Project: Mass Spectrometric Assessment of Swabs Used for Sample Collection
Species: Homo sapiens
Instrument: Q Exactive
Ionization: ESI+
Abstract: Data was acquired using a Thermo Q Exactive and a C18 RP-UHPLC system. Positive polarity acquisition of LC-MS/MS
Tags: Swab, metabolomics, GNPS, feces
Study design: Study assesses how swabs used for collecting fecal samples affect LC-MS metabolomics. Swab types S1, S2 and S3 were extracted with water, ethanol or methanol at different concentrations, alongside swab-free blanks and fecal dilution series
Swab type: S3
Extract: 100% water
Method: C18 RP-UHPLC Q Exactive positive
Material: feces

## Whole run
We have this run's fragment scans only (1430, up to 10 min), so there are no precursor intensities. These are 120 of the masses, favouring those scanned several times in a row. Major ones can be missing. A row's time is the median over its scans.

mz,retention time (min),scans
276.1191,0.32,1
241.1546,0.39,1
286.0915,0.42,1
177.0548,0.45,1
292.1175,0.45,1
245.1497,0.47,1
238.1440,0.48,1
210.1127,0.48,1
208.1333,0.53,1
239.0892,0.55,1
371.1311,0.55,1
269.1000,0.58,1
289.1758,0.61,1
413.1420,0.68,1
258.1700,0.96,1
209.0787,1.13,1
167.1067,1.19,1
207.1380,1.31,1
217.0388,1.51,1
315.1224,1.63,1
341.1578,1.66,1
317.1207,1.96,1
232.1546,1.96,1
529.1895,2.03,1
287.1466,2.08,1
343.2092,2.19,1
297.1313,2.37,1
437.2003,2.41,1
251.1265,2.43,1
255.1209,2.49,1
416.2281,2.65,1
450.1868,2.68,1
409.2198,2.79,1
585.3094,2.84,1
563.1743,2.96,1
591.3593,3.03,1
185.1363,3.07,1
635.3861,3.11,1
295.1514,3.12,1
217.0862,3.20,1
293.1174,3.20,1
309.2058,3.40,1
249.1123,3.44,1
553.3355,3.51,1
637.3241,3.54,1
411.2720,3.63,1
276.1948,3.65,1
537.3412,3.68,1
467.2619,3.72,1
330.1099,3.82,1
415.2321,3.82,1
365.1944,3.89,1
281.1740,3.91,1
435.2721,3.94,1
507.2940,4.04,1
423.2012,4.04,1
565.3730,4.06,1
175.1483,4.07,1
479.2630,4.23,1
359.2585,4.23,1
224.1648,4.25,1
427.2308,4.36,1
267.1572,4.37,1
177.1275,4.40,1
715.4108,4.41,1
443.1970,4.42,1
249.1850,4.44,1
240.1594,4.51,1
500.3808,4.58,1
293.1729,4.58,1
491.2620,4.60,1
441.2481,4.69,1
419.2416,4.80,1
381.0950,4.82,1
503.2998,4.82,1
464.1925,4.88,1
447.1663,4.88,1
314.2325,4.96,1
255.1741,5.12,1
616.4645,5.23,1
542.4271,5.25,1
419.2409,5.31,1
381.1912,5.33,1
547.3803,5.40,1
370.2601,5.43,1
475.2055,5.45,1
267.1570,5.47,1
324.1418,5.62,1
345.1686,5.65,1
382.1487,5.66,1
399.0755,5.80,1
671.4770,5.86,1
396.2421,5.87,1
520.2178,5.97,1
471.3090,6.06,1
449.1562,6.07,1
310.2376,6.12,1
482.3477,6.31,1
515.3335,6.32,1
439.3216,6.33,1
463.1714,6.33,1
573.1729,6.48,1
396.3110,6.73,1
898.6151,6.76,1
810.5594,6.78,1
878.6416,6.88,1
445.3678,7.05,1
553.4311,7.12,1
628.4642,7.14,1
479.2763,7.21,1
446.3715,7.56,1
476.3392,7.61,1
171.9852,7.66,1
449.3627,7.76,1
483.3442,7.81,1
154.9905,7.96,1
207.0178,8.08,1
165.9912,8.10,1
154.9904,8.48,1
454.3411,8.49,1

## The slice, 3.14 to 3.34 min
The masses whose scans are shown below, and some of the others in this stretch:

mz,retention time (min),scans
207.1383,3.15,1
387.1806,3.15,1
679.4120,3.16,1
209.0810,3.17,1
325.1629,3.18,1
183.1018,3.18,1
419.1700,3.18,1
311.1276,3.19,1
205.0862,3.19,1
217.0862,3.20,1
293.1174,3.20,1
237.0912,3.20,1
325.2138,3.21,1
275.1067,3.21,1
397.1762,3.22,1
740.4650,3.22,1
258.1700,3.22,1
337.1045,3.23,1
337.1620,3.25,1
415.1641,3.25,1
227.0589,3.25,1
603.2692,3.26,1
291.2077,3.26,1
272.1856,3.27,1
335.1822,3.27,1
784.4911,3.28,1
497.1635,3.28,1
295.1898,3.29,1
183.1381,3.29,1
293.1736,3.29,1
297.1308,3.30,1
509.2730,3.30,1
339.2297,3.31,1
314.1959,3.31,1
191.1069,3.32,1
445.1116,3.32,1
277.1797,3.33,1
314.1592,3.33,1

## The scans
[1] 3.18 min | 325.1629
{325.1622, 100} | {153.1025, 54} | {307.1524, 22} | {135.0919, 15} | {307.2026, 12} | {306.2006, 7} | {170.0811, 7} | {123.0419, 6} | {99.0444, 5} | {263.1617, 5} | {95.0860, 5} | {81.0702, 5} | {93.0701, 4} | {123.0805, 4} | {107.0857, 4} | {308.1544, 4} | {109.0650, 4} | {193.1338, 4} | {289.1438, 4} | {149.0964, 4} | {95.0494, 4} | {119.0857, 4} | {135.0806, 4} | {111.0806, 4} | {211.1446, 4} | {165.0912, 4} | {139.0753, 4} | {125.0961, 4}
Best ion formula, uncertain: C15H26NaO6+. A better scan would help confirm this.

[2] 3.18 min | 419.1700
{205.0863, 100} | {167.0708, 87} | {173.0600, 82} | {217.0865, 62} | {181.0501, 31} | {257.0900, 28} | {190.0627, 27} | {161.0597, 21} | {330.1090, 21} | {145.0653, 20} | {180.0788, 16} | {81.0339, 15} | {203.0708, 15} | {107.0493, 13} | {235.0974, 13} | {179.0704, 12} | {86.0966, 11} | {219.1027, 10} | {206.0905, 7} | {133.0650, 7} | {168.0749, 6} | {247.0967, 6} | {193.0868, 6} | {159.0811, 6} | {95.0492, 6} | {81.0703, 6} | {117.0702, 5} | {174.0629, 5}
Low-mass fragments fit 117.0702 C9H9+, 107.0493 C7H7O+, 95.0492 C6H7O+, 86.0966 C5H12N+, 81.0703 C6H9+, 81.0339 C5H5O+. No formula scored well. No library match.

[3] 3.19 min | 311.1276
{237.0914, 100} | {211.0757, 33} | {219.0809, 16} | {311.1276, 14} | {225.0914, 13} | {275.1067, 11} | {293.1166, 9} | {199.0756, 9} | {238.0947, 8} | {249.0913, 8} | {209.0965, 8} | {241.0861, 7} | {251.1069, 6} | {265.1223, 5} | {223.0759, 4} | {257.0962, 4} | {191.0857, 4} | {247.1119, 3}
Likely formula C19H18O4 ([M+H]+, ion C19H19O4+).
Annotated peaks:
199.0756 = C13H11O2+ loss of C6H8O2
209.0965 = C15H13O+ loss of C4H6O3
211.0757 = C14H11O2+ loss of C5H8O2
219.0809 = C16H11O+ loss of C3H8O3
225.0914 = C15H13O2+ loss of C4H6O2
237.0914 = C16H13O2+ loss of C3H6O2
241.0861 = C15H13O3+ loss of C4H6O
249.0913 = C17H13O2+ loss of C2H6O2
251.1069 = C17H15O2+ loss of C2H4O2
265.1223 = C18H17O2+ loss of CH2O2
275.1067 = C19H15O2+ loss of 2 H2O
293.1166 = C19H17O3+ loss of H2O
311.1276 = C19H19O4+ precursor
Possible structures for C19H18O4 [M+H]+ (probability):
0.18 O=C1CCc2ccc(O)c(c2)-c2cc(ccc2O)CCC2OC12
0.07 O=C1C=CCCc2ccc(O)c(c2)-c2cc(ccc2O)CC1O
0.05 O=C1Cc2ccc(O)c(c2)-c2cc(ccc2O)CCCC2OC12
0.03 O=C1C=CC(O)Cc2ccc(O)c(c2)-c2cc(ccc2O)CC1
0.67 not listed

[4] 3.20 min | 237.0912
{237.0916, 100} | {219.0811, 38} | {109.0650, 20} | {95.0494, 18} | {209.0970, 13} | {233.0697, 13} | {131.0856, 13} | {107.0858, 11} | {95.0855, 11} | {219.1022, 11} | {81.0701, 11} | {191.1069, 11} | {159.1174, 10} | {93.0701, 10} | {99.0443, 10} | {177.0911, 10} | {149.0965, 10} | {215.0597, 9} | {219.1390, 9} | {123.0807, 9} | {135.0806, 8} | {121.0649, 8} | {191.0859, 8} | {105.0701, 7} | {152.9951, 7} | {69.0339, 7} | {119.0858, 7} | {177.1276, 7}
Ion formula C16H13O2+; adduct and structure open.

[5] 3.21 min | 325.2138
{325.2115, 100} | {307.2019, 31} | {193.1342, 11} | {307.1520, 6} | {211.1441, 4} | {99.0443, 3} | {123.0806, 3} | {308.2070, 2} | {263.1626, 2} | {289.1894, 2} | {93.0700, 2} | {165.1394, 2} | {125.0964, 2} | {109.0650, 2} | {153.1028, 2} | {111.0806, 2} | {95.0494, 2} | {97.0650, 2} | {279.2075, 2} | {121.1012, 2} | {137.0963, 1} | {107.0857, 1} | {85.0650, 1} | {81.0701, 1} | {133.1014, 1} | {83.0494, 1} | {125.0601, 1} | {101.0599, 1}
Low-mass fragments fit 165.1394 C10H17N2+, 153.1028 C8H13N2O+, 125.0964 C8H13O+, 123.0806 C8H11O+, 111.0806 C7H11O+, 109.0650 C7H9O+, 99.0443 C5H7O2+, 97.0650 C6H9O+, 95.0494 C6H7O+, 93.0700 C7H9+. No formula scored well. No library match.

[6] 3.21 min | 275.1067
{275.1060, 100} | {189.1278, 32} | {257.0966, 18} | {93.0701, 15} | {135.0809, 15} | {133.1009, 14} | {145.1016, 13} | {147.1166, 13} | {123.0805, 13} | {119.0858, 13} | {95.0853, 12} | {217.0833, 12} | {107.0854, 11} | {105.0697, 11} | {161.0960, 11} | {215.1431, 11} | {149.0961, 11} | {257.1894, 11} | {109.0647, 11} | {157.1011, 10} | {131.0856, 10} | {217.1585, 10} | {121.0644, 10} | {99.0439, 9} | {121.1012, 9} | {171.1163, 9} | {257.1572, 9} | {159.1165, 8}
Best ion formula, uncertain: C19H15O2+.

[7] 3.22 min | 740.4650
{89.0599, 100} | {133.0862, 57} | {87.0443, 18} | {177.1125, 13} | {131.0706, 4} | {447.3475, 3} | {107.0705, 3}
[M+NH4]+ of C32H66O17, probably HO-PEG16-OH, OCCOCCOCCOCCOCCOCCOCCOCCOCCOCCOCCOCCOCCOCCOCCOCCO. Class: Organooxygen compounds.
Annotated peaks:
87.0443 = C4H7O2+
89.0599 = C4H9O2+ (*CCOCCO)
131.0706 = C6H11O3+
133.0862 = C6H13O3+ (*CCOCCOCCO)
177.1125 = C8H17O4+ (*CCOCCOCCOCCO)
Possible structures for C32H66O17 [M+NH4]+ (probability):
0.84 HO-PEG16-OH, OCCOCCOCCOCCOCCOCCOCCOCCOCCOCCOCCOCCOCCOCCOCCOCCO
0.16 not listed

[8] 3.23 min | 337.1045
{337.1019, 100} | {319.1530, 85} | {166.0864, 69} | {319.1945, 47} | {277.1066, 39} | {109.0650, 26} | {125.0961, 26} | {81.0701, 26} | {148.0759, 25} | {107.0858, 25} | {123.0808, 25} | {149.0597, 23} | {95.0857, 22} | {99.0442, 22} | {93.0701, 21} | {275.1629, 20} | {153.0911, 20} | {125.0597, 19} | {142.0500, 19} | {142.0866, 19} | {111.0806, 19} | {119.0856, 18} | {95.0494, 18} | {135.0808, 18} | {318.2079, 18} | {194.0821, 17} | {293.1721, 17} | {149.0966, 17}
Best ion formula, uncertain: C18H18NaO5+. A better scan would help confirm this.
Annotated peaks:
81.0701 = C6H9+
93.0701 = C7H9+
95.0494 = C6H7O+
95.0857 = C7H11+
99.0442 = C5H7O2+
107.0858 = C8H11+
109.0650 = C7H9O+
111.0806 = C7H11O+
119.0856 = C9H11+
123.0808 = C8H11O+
125.0597 = C7H9O2+
125.0961 = C8H13O+
135.0808 = C9H11O+
149.0597 = C9H9O2+ loss of C9H9NaO3
149.0966 = C10H13O+ loss of C8H5NaO4
153.0911 = C9H13O2+ loss of C9H5NaO3
277.1066 = C15H17O5+ loss of C3HNa
337.1019 = C18H18NaO5+ precursor

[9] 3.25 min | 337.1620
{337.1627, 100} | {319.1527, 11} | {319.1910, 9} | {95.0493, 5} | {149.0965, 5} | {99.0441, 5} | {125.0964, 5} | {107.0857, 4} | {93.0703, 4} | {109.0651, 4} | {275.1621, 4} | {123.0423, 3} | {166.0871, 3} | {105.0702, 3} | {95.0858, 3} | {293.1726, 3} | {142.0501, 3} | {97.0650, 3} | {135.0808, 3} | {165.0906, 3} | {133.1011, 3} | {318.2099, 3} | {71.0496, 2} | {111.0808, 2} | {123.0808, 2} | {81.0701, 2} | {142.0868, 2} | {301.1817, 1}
Best ion formula, uncertain: C16H26NaO6+.
Annotated peaks:
71.0496 = C4H7O+
81.0701 = C6H9+
93.0703 = C7H9+
95.0493 = C6H7O+
95.0858 = C7H11+
97.0650 = C6H9O+
99.0441 = C5H7O2+
105.0702 = C8H9+
107.0857 = C8H11+
109.0651 = C7H9O+
111.0808 = C7H11O+
123.0423 = C5H8NaO2+
123.0808 = C8H11O+
125.0964 = C8H13O+
133.1011 = C10H13+
135.0808 = C9H11O+
149.0965 = C10H13O+ loss of C6H13NaO5
165.0906 = C10H13O2+ loss of C6H13NaO4
275.1621 = C15H24NaO3+ loss of CH2O3
293.1726 = C15H26NaO4+ loss of CO2
319.1527 = C16H24NaO5+ loss of H2O
337.1627 = C16H26NaO6+ precursor

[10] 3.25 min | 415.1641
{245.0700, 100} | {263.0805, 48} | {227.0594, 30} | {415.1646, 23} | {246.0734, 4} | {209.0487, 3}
Ranked ion formulas (unconfirmed): C16H33O8P2+, score 0.47. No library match.

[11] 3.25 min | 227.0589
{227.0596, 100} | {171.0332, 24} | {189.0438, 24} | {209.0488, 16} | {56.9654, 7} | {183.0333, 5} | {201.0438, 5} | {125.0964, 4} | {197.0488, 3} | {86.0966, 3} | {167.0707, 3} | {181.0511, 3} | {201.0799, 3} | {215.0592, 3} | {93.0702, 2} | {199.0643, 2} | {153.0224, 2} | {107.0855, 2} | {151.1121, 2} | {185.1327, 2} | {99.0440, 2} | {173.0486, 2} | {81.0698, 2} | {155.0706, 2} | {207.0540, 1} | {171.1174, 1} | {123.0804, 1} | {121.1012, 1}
Reads as metal adduct ion.

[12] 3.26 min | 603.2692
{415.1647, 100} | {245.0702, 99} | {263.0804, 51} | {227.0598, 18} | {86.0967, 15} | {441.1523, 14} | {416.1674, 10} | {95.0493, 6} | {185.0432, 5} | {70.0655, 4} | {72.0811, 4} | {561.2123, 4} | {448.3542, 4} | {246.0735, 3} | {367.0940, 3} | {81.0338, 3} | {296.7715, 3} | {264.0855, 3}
Low-mass fragments fit 95.0493 C6H7O+, 86.0967 C5H12N+. No formula scored well. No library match.

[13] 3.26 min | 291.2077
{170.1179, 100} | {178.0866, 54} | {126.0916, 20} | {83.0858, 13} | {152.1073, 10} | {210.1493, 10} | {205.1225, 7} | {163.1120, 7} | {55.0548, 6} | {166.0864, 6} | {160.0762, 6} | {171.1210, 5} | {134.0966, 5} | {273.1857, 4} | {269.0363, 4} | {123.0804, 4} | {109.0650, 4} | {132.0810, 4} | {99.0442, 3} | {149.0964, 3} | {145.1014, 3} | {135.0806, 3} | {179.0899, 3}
Ranked ion formulas (unconfirmed): C17H27N2O2+, score 0.54. The first would be C17H26N2O2 as [M+H]+. Assuming C17H27N2O2+: assigned ions: 210.1493 C12H20NO2+, 205.1225 C13H17O2+, 178.0866 C10H12NO2+, 170.1179 C9H16NO2+, 166.0864 C9H12NO2+, 163.1120 C11H15O+, 160.0762 C10H10NO+, 152.1073 C9H14NO+, 134.0966 C9H12N+, 126.0916 C7H12NO+, 83.0858 C6H11+, 55.0548 C4H7+. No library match.

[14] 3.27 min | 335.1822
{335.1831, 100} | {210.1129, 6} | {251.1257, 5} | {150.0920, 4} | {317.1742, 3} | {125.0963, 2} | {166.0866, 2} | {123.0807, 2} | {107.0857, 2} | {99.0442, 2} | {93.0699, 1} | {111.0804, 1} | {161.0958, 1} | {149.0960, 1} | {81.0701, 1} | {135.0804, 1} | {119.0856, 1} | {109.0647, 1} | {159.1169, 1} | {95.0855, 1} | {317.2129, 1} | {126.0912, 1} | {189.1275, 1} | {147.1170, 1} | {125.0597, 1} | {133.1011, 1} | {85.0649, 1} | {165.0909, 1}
Likely formula C17H28O5 ([M+Na]+, ion C17H28NaO5+).
Annotated peaks:
81.0701 = C6H9+
85.0649 = C5H9O+
93.0699 = C7H9+
95.0855 = C7H11+
99.0442 = C5H7O2+
107.0857 = C8H11+
109.0647 = C7H9O+
111.0804 = C7H11O+
119.0856 = C9H11+
123.0807 = C8H11O+
125.0597 = C7H9O2+
125.0963 = C8H13O+
133.1011 = C10H13+
135.0804 = C9H11O+
147.1170 = C11H15+ loss of C6H13NaO5
149.0960 = C10H13O+ loss of C7H15NaO4
159.1169 = C12H15+
161.0958 = C11H13O+
165.0909 = C10H13O2+ loss of C7H15NaO3
189.1275 = C13H17O+
251.1257 = C12H20NaO4+ loss of C5H8O
317.1742 = C17H26NaO4+ loss of H2O
335.1831 = C17H28NaO5+ precursor

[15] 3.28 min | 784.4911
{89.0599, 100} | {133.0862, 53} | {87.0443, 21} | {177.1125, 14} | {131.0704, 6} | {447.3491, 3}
[M+NH4]+ of C34H70O18, probably HO-PEG17-OH, OCCOCCOCCOCCOCCOCCOCCOCCOCCOCCOCCOCCOCCOCCOCCOCCOCCO. Class: Organooxygen compounds.
Annotated peaks:
87.0443 = C4H7O2+
89.0599 = C4H9O2+ (*CCOCCO)
131.0704 = C6H11O3+
133.0862 = C6H13O3+ (*CCOCCOCCO)
177.1125 = C8H17O4+ (*CCOCCOCCOCCO)
Possible structures for C34H70O18 [M+NH4]+ (probability):
0.87 HO-PEG17-OH, OCCOCCOCCOCCOCCOCCOCCOCCOCCOCCOCCOCCOCCOCCOCCOCCOCCO
0.13 not listed

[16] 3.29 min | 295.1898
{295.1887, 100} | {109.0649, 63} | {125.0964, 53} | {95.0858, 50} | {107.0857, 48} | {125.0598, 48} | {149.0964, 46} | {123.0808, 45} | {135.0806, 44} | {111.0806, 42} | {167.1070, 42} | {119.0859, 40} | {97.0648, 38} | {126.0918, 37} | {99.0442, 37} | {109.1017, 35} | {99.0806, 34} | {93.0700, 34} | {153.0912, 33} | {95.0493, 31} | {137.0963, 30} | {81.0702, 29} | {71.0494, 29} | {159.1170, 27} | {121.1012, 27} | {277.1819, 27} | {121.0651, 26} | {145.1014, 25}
Likely formula C17H26O4 ([M+H]+, ion C17H27O4+).
Annotated peaks:
71.0494 = C4H7O+
81.0702 = C6H9+
93.0700 = C7H9+
95.0493 = C6H7O+
95.0858 = C7H11+
97.0648 = C6H9O+ loss of C11H18O3
99.0442 = C5H7O2+ loss of C12H20O2
99.0806 = C6H11O+ loss of C11H16O3
107.0857 = C8H11+ loss of C9H16O4
109.0649 = C7H9O+ loss of C10H18O3
109.1017 = C8H13+ loss of C9H14O4
111.0806 = C7H11O+ loss of C10H16O3
119.0859 = C9H11+ loss of C8H16O4
121.0651 = C8H9O+ loss of C9H18O3
121.1012 = C9H13+ loss of C8H14O4
123.0808 = C8H11O+ loss of C9H16O3
125.0598 = C7H9O2+ loss of C10H18O2
125.0964 = C8H13O+ loss of C9H14O3
135.0806 = C9H11O+ loss of C8H16O3
137.0963 = C9H13O+ loss of C8H14O3
145.1014 = C11H13+ loss of C6H14O4
149.0964 = C10H13O+ loss of C7H14O3
153.0912 = C9H13O2+ loss of C8H14O2
159.1170 = C12H15+ loss of C5H12O4
167.1070 = C10H15O2+ loss of C7H12O2
295.1887 = C17H27O4+ precursor

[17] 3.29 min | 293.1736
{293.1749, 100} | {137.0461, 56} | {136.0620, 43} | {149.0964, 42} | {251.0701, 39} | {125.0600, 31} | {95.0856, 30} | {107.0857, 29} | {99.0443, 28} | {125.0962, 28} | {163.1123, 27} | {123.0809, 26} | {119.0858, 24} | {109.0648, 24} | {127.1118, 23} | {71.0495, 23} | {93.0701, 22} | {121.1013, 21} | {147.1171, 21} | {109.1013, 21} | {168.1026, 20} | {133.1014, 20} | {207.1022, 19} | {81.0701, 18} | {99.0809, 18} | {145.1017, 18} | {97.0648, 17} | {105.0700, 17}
Losses from the precursor: C6H10O4 to 147.1171. Low-mass fragments fit 163.1123 C11H15O+, 149.0964 C10H13O+, 147.1171 C11H15+, 145.1017 C11H13+, 137.0461 C5H5N4O+, 136.0620 C5H6N5+, 133.1014 C10H13+, 127.1118 C8H15O+, 125.0962 C8H13O+, 125.0600 C7H9O2+, 123.0809 C8H11O+, 121.1013 C9H13+, 119.0858 C9H11+, 109.1013 C8H13+, 109.0648 C7H9O+, 107.0857 C8H11+, 105.0700 C8H9+, 99.0809 C6H11O+, 99.0443 C5H7O2+, 97.0648 C6H9O+, 95.0856 C7H11+, 93.0701 C7H9+, 81.0701 C6H9+, 71.0495 C4H7O+. Often a marker: 136.0620 (protonated adenine); isomers are possible. No formula scored well. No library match.

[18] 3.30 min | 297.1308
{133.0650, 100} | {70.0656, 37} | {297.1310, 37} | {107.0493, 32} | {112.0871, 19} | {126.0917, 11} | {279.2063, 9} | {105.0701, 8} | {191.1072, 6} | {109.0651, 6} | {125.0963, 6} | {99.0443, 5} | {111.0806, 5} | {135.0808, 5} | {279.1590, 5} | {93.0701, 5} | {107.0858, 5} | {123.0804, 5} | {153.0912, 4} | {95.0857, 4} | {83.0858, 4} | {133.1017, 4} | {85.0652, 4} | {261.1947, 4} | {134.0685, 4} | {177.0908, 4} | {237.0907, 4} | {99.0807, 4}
Low-mass fragments fit 135.0808 C9H11O+, 126.0917 C7H12NO+, 125.0963 C8H13O+, 112.0871 C5H10N3+, 111.0806 C7H11O+, 109.0651 C7H9O+, 107.0493 C7H7O+, 105.0701 C8H9+, 99.0443 C5H7O2+, 70.0656 C4H8N+. Often a marker: 70.0656 (proline immonium); isomers are possible. Ranked ion formulas (unconfirmed): C11H17N6O4+, score 0.29. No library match.

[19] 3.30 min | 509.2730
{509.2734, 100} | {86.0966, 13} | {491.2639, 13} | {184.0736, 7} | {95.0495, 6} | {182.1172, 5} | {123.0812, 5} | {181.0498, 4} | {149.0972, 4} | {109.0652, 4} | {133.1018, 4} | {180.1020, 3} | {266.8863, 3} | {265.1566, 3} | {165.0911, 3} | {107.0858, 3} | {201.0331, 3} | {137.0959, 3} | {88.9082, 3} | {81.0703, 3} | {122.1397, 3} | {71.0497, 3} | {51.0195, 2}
Losses from the precursor: H2O to 491.2639. Low-mass fragments fit 133.1018 C10H13+, 123.0812 C8H11O+, 109.0652 C7H9O+, 107.0858 C8H11+, 95.0495 C6H7O+, 86.0966 C5H12N+, 81.0703 C6H9+, 71.0497 C4H7O+. No formula scored well. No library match.

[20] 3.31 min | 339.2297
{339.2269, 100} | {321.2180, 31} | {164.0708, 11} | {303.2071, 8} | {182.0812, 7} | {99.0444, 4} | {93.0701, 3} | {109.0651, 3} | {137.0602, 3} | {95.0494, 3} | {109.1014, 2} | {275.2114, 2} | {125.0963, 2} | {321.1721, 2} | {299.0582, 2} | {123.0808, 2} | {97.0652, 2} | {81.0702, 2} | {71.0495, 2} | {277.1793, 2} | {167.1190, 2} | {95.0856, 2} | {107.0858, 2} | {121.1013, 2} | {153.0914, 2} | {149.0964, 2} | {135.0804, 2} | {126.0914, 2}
Low-mass fragments fit 149.0964 C10H13O+, 137.0602 C8H9O2+, 135.0804 C9H11O+, 126.0914 C7H12NO+, 125.0963 C8H13O+, 123.0808 C8H11O+, 121.1013 C9H13+, 109.1014 C8H13+, 109.0651 C7H9O+, 107.0858 C8H11+, 99.0444 C5H7O2+, 97.0652 C6H9O+, 95.0856 C7H11+, 95.0494 C6H7O+, 93.0701 C7H9+, 81.0702 C6H9+, 71.0495 C4H7O+. No formula scored well. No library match.

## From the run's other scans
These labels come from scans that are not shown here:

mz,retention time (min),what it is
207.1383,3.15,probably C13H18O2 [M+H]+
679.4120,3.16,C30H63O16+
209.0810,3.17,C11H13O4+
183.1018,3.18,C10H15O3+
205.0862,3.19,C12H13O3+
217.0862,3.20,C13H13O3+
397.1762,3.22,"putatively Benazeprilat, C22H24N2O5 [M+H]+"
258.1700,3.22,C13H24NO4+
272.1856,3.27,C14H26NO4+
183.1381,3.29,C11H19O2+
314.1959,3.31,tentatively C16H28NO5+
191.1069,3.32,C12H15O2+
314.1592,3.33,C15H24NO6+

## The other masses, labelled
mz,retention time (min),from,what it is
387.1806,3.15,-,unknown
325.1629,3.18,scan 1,tentatively C15H26NaO6+
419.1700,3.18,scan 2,unknown
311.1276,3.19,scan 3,probably C19H18O4 [M+H]+
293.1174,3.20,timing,probably [M+H-H2O]+ of the molecule that gives 311.1276 (C19H18O4)
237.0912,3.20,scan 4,probably C16H13O2+
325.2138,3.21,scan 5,unknown
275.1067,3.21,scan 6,tentatively C19H15O2+
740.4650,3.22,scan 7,"likely HO-PEG16-OH, C32H66O17 [M+NH4]+, usually a lab contaminant"
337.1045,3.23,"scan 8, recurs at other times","tentatively C18H18NaO5+ (perhaps background, or a peak's tail)"
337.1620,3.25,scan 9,tentatively C16H26NaO6+
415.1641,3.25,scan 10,unknown
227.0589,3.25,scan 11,probably a metal adduct ion
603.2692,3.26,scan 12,unknown
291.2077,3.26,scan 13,unknown
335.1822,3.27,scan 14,probably C17H28O5 [M+Na]+
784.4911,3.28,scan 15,"likely HO-PEG17-OH, C34H70O18 [M+NH4]+, usually a lab contaminant"
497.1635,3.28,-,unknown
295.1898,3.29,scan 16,probably C17H26O4 [M+H]+
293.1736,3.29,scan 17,unknown
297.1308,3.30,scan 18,unknown
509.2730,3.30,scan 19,unknown
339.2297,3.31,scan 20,unknown
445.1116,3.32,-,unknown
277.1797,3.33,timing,probably [M+H-H2O]+ of the molecule that gives 295.1898 (C17H26O4)

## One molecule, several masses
- At 3.19 min, 2 masses probably come from one molecule, C19H18O4: 311.1276 [M+H]+ and 293.1174 [M+H-H2O]+.
- At 3.29 min, 2 masses probably come from one molecule, C17H26O4: 295.1898 [M+H]+ and 277.1797 [M+H-H2O]+.